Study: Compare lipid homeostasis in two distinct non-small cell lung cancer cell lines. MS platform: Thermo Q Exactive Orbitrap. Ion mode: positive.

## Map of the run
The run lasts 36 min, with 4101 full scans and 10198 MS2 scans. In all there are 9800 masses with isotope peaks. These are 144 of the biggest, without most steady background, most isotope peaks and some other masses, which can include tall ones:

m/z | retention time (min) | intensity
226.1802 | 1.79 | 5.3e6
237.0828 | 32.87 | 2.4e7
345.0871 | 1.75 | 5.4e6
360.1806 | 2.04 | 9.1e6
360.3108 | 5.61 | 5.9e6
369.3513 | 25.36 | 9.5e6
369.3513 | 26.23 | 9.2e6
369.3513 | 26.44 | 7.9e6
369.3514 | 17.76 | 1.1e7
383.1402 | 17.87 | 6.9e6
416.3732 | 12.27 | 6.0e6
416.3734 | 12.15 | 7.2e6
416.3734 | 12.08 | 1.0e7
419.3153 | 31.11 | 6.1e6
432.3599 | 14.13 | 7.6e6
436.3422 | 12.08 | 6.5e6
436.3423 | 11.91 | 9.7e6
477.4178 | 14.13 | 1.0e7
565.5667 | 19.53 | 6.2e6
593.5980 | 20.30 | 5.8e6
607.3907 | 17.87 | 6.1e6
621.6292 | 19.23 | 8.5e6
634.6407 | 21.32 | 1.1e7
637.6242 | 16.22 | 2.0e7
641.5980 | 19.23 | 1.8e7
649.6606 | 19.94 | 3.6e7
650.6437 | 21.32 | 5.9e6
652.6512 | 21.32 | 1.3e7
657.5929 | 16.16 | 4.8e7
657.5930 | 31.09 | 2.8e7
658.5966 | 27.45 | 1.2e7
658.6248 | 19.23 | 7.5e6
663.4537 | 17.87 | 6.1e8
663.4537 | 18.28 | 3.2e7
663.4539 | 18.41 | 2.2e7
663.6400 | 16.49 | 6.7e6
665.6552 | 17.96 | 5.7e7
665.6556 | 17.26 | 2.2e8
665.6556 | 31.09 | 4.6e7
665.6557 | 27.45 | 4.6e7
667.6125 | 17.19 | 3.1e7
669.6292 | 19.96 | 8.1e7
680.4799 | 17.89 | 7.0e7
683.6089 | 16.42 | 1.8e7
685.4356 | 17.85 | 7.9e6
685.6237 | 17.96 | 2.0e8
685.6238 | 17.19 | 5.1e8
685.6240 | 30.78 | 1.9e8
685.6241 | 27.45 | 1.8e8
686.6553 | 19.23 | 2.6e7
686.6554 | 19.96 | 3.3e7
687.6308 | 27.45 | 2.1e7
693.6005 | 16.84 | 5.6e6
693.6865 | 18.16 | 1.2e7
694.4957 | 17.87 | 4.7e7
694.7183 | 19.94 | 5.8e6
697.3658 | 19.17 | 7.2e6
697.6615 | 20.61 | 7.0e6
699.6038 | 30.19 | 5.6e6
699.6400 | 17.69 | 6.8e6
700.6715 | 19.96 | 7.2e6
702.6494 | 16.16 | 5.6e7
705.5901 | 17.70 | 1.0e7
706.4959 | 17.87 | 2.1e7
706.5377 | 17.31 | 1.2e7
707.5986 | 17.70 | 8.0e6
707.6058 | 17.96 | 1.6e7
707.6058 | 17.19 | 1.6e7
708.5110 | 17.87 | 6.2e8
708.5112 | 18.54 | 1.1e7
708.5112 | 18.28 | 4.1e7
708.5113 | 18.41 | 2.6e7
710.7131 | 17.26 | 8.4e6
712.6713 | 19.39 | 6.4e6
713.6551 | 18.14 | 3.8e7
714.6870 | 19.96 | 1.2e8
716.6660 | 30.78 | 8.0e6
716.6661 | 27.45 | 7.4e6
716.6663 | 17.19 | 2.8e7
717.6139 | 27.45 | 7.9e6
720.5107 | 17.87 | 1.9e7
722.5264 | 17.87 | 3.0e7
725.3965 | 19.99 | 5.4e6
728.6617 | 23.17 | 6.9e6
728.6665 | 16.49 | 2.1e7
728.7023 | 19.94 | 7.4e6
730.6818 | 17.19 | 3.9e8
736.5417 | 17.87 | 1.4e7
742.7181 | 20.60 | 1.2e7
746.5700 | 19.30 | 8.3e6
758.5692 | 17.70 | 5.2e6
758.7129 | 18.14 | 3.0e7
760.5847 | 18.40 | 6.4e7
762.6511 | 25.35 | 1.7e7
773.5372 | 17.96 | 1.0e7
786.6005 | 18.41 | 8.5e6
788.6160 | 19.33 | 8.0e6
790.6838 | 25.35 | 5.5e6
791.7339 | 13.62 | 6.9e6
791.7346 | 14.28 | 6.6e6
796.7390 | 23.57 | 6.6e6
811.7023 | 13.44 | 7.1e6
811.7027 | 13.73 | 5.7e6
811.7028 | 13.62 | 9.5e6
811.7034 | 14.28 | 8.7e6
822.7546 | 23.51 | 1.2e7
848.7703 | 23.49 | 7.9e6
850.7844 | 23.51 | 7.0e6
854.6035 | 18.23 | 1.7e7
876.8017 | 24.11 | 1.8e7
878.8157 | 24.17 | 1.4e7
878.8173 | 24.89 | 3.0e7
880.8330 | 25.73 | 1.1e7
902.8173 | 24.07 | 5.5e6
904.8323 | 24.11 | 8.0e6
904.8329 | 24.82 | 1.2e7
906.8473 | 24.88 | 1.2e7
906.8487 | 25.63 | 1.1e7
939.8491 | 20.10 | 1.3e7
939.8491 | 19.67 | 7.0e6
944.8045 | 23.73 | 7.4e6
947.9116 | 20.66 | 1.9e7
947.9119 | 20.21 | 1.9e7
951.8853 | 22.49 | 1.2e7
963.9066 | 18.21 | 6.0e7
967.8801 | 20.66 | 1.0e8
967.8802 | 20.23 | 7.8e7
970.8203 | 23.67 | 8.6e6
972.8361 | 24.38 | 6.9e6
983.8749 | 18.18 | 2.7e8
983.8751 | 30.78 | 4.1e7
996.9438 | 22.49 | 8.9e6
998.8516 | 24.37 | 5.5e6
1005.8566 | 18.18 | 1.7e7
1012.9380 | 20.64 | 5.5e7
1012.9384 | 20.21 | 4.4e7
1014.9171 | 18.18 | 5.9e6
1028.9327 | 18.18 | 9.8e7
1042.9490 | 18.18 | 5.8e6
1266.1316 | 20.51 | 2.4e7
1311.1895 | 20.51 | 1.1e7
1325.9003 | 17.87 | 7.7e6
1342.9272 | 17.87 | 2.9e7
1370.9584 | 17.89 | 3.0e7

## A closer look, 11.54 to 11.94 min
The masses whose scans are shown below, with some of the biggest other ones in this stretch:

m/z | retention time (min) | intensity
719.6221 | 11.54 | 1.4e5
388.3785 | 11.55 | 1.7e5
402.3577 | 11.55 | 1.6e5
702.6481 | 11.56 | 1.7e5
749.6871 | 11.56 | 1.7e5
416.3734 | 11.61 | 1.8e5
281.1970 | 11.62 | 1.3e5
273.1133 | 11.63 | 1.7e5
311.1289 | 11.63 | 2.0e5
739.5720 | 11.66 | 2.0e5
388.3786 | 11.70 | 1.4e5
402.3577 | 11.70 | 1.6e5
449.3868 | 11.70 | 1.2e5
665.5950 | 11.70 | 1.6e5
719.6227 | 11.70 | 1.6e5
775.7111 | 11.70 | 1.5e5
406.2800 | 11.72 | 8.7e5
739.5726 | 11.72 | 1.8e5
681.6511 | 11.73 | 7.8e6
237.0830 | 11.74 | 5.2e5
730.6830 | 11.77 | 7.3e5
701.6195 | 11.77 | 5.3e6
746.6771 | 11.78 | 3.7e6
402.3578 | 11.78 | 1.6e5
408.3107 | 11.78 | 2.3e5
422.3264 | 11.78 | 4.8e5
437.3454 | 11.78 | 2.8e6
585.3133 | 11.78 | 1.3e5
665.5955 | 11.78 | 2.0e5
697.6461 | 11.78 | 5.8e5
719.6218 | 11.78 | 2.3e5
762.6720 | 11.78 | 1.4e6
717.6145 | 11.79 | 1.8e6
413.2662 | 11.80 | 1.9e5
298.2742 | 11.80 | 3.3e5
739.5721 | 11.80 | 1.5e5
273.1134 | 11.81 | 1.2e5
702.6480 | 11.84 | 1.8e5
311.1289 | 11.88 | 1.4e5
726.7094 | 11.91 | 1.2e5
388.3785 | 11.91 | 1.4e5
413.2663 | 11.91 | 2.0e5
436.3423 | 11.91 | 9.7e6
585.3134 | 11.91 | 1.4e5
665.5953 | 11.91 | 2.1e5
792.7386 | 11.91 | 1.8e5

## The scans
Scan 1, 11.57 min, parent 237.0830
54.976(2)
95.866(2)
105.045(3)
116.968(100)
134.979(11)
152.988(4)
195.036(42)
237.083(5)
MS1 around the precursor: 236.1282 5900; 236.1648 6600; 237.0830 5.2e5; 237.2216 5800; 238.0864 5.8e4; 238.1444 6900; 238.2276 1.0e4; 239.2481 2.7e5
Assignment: Likely inorganic or metal-containing ion.

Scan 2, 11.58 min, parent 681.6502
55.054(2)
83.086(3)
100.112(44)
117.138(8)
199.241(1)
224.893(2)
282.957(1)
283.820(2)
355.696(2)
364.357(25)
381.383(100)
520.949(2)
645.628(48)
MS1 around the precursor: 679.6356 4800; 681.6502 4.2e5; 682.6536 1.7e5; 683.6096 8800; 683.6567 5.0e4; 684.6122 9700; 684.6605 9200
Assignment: [M+H]+ of C42H84N2O4; a weak lead is CCCCCCC(O)CCCCCCCCCCC(=O)NCCCCCCNC(=O)CCCCCCCCCCC(O)CCCCCC or something close to it. Class: Fatty Acyls.
Assigned peaks: 645.628 C42H81N2O2+ (2 H2O lost); 381.383 C24H49N2O+; 364.357 C24H46NO+; 117.138 C6H17N2+; 100.112 C6H14N+

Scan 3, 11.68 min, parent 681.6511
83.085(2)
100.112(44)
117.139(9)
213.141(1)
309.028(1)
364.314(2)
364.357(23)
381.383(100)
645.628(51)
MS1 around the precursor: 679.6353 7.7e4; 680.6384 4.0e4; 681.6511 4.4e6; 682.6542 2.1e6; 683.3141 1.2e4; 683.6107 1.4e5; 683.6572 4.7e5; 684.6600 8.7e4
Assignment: [M+H]+ of C42H84N2O4; a weak lead is CCCCCCC(O)CCCCCCCCCCC(=O)NCCCCCCNC(=O)CCCCCCCCCCC(O)CCCCCC or something close to it. Class: Fatty Acyls.
Assigned peaks: 645.628 C42H81N2O2+ (2 H2O lost); 381.383 C24H49N2O+; 364.357 C24H46NO+; 117.139 C6H17N2+; 100.112 C6H14N+

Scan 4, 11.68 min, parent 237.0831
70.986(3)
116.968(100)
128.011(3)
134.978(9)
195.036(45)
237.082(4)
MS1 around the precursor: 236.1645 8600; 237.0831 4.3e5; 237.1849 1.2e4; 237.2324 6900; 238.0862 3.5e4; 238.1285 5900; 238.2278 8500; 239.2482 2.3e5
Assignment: Likely inorganic or metal-containing ion.

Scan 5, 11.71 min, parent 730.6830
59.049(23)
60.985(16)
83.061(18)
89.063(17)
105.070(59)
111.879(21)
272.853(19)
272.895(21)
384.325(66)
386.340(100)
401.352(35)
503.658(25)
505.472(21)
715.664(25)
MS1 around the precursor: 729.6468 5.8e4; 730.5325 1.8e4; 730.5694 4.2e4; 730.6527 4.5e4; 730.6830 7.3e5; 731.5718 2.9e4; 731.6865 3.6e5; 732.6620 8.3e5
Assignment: By mass alone: 105.070 C8H9+, 59.049 C3H7O+. Candidate ion formulas, none certain: C51H88NO+, score 0.17. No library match.

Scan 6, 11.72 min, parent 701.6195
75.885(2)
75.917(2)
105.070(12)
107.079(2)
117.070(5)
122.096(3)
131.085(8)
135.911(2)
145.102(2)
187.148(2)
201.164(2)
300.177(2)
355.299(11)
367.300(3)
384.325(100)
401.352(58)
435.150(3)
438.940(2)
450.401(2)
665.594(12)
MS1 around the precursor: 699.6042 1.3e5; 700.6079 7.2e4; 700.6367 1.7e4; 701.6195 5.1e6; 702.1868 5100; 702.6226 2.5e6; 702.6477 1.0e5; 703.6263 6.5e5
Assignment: [M+H]+ of C44H80N2O4; a weak lead is CCCCCCC(O)CCCCCCCCCCC(=O)NCc1cccc(CNC(=O)CCCCCCCCCCC(O)CCCCCC)c1 or something close to it. Class: Fatty Acyls.
Assigned peaks: 401.352 C26H45N2O+; 384.325 C26H42NO+; 355.299 C25H39O+; 131.085 C10H11+; 117.070 C9H9+; 105.070 C8H9+

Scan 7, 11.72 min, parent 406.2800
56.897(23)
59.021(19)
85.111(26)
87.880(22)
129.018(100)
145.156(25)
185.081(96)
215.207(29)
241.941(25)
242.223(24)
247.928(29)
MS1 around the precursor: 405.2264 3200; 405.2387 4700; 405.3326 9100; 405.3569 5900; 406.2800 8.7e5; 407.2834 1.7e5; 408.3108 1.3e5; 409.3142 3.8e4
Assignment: Tentative composition C20H40NO7+. This scan alone may not settle the call.
Assigned peaks: 185.081 C9H13O4+; 129.018 C5H5O4+
Possible structures for C20H36O7 [M+NH4]+ (probability): CCCCCCCCCCCCOC(=O)CC(O)(CC(=O)OCC)C(=O)O (0.15); 2-hydroxy-2-(2-oxo-2-tetradecoxyethyl)butanedioic acid, CCCCCCCCCCCCCCOC(=O)CC(O)(CC(=O)O)C(=O)O (0.04); CCCCCCCCCOC(=O)CC(O)(CC(=O)OCCCCC)C(=O)O (0.03); CCCCCCOC(=O)C(O)(CC(=O)OCCCC)CC(=O)OCCCC (0.03); CCCCCCCCCCOC(=O)CC(O)(CC(=O)OCCCC)C(=O)O (0.03); other (0.72)

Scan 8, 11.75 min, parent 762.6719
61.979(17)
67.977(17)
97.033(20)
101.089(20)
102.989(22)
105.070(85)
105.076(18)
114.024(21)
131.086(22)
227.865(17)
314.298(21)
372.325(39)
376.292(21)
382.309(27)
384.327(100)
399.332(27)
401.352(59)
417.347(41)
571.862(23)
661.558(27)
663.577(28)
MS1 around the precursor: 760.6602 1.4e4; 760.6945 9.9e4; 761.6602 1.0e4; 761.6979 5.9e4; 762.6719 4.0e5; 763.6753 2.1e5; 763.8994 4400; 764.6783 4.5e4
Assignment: By mass alone: 131.086 C10H11+, 105.070 C8H9+. Formula: undetermined. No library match.

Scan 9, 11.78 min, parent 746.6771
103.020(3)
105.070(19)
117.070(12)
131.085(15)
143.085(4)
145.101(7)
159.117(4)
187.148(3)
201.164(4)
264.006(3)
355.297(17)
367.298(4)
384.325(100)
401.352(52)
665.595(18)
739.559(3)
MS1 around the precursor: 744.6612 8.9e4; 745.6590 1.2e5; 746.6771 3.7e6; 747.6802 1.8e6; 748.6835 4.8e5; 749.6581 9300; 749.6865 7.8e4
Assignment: By mass alone: 145.101 C11H13+, 131.085 C10H11+, 117.070 C9H9+, 105.070 C8H9+. Candidate ion formulas, none certain: C46H88N3O4+, score 0.23. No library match.

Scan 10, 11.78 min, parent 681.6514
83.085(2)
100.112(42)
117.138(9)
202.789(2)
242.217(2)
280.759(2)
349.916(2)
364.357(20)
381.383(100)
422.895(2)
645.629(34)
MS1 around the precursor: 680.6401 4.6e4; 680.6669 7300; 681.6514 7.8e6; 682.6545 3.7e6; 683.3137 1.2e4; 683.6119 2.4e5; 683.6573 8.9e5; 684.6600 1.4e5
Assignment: [M+H]+ of C42H84N2O4; a weak lead is CCCCCCC(O)CCCCCCCCCCC(=O)NCCCCCCNC(=O)CCCCCCCCCCC(O)CCCCCC or something close to it. Class: Fatty Acyls.
Assigned peaks: 645.629 C42H81N2O2+ (2 H2O lost); 381.383 C24H49N2O+; 364.357 C24H46NO+; 117.138 C6H17N2+; 100.112 C6H14N+

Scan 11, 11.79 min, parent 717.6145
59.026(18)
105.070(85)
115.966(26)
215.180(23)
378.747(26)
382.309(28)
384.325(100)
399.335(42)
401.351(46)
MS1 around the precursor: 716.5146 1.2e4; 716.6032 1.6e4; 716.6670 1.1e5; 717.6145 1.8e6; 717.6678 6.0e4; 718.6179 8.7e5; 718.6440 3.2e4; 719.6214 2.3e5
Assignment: By mass alone: 105.070 C8H9+. Candidate ion formulas, none certain: C44H81N2O5+, score 0.39. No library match.

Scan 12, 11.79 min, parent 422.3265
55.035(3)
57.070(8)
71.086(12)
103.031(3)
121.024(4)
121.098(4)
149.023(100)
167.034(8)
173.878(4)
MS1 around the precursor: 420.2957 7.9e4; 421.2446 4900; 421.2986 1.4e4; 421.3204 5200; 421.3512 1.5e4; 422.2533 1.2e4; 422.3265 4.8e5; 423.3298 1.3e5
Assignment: C25H44NO4+; most likely C25H40O4 as [M+NH4]+. No structure assigned. Class: Benzene and substituted derivatives.
Assigned peaks: 167.034 C8H7O4+; 149.023 C8H5O3+; 71.086 C5H11+; 57.070 C4H9+

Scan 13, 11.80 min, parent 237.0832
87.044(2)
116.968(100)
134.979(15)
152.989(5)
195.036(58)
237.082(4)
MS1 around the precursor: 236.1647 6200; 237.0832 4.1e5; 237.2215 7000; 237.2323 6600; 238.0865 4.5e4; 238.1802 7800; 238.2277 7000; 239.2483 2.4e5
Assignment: Likely inorganic or metal-containing ion.

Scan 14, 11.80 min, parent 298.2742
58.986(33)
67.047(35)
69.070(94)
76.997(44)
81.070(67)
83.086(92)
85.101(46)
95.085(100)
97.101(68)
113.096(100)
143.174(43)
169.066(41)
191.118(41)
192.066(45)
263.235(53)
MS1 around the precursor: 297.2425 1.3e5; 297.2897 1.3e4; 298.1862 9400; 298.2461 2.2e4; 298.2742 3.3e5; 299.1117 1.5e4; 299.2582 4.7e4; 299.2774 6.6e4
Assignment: The ion is C18H36NO2+.
Assigned peaks: 113.096 C7H13O+; 97.101 C7H13+; 95.085 C7H11+; 85.101 C6H13+; 83.086 C6H11+; 81.070 C6H9+; 69.070 C5H9+

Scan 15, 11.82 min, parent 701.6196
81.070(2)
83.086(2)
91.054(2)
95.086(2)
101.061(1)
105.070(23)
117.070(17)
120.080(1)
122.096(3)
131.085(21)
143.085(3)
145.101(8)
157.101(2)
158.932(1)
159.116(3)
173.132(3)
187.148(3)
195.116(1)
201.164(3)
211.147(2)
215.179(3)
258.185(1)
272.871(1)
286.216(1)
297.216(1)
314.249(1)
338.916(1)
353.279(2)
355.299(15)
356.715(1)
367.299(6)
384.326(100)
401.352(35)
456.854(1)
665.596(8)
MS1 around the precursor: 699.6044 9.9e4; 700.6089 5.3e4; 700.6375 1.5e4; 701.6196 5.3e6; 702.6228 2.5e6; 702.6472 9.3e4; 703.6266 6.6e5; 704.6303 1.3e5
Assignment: [M+H]+ of C44H80N2O4; a weak lead is CCCCCCC(O)CCCCCCCCCCC(=O)NCc1cccc(CNC(=O)CCCCCCCCCCC(O)CCCCCC)c1 or something close to it. Class: Fatty Acyls.
Assigned peaks: 665.596 C44H77N2O2+ (2 H2O lost); 401.352 C26H45N2O+; 384.326 C26H42NO+; 367.299 C26H39O+; 355.299 C25H39O+; 145.101 C11H13+; 131.085 C10H11+; 117.070 C9H9+; 105.070 C8H9+

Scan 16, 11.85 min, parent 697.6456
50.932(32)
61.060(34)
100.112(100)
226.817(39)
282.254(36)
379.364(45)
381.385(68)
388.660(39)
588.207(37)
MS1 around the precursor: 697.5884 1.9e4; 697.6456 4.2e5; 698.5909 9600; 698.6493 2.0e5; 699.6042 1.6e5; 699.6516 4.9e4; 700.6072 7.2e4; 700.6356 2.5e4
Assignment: Tentative composition C42H85N2O5+. This scan alone may not settle the call. Some main peaks are unassigned, so the spectrum may be mixed.

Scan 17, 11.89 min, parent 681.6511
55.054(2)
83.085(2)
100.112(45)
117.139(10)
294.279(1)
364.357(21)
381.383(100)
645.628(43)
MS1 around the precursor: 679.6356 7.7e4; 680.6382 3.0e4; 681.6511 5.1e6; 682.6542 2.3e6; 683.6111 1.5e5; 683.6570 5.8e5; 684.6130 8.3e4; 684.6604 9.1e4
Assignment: [M+H]+ of C42H84N2O4; a weak lead is CCCCCCC(O)CCCCCCCCCCC(=O)NCCCCCCNC(=O)CCCCCCCCCCC(O)CCCCCC or something close to it. Class: Fatty Acyls.
Assigned peaks: 645.628 C42H81N2O2+ (2 H2O lost); 381.383 C24H49N2O+; 364.357 C24H46NO+; 117.139 C6H17N2+; 100.112 C6H14N+

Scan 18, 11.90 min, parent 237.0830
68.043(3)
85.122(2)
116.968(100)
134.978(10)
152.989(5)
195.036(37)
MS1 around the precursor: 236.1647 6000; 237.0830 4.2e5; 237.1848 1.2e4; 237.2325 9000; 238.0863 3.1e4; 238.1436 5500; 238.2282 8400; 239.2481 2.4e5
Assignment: Likely inorganic or metal-containing ion.

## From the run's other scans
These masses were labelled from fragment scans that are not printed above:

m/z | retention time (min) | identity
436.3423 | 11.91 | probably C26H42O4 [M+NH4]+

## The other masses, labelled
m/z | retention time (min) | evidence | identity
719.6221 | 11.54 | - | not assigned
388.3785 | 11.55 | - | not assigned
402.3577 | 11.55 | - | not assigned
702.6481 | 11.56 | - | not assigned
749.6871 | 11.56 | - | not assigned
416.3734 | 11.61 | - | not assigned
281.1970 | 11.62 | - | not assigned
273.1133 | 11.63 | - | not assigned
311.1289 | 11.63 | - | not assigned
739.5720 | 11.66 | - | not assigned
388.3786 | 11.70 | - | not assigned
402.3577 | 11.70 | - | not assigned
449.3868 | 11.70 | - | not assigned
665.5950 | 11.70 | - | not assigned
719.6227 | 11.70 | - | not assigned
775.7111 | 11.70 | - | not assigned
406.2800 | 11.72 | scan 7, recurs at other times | tentatively C20H40NO7+ (perhaps background, or a peak's tail)
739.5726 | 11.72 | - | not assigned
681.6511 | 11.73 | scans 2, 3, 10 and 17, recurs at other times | tentatively CCCCCCC(O)CCCCCCCCCCC(=O)NCCCCCCNC(=O)CCCCCCCCCCC(O)CCCCCC or an isomer, C42H84N2O4 [M+H]+, usually a lab contaminant (perhaps background, or a peak's tail)
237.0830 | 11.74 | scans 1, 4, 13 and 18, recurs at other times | probably an inorganic or metal-containing ion (perhaps background, or a peak's tail)
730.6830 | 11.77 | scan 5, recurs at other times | not assigned (perhaps background, or a peak's tail)
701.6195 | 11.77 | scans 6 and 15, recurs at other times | tentatively CCCCCCC(O)CCCCCCCCCCC(=O)NCc1cccc(CNC(=O)CCCCCCCCCCC(O)CCCCCC)c1 or an isomer, C44H80N2O4 [M+H]+, usually a lab contaminant (perhaps background, or a peak's tail)
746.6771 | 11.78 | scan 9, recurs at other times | not assigned (perhaps background, or a peak's tail)
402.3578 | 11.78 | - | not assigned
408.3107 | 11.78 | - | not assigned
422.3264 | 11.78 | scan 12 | probably C25H40O4 [M+NH4]+
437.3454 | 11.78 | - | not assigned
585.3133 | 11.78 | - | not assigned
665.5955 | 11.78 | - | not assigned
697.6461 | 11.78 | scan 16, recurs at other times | tentatively C42H85N2O5+ (the spectrum may be mixed) (perhaps background, or a peak's tail)
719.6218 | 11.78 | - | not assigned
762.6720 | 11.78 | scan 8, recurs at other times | not assigned (perhaps background, or a peak's tail)
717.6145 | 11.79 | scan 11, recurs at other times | not assigned (perhaps background, or a peak's tail)
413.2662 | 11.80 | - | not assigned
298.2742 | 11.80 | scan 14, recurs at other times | C18H36NO2+ (perhaps background, or a peak's tail)
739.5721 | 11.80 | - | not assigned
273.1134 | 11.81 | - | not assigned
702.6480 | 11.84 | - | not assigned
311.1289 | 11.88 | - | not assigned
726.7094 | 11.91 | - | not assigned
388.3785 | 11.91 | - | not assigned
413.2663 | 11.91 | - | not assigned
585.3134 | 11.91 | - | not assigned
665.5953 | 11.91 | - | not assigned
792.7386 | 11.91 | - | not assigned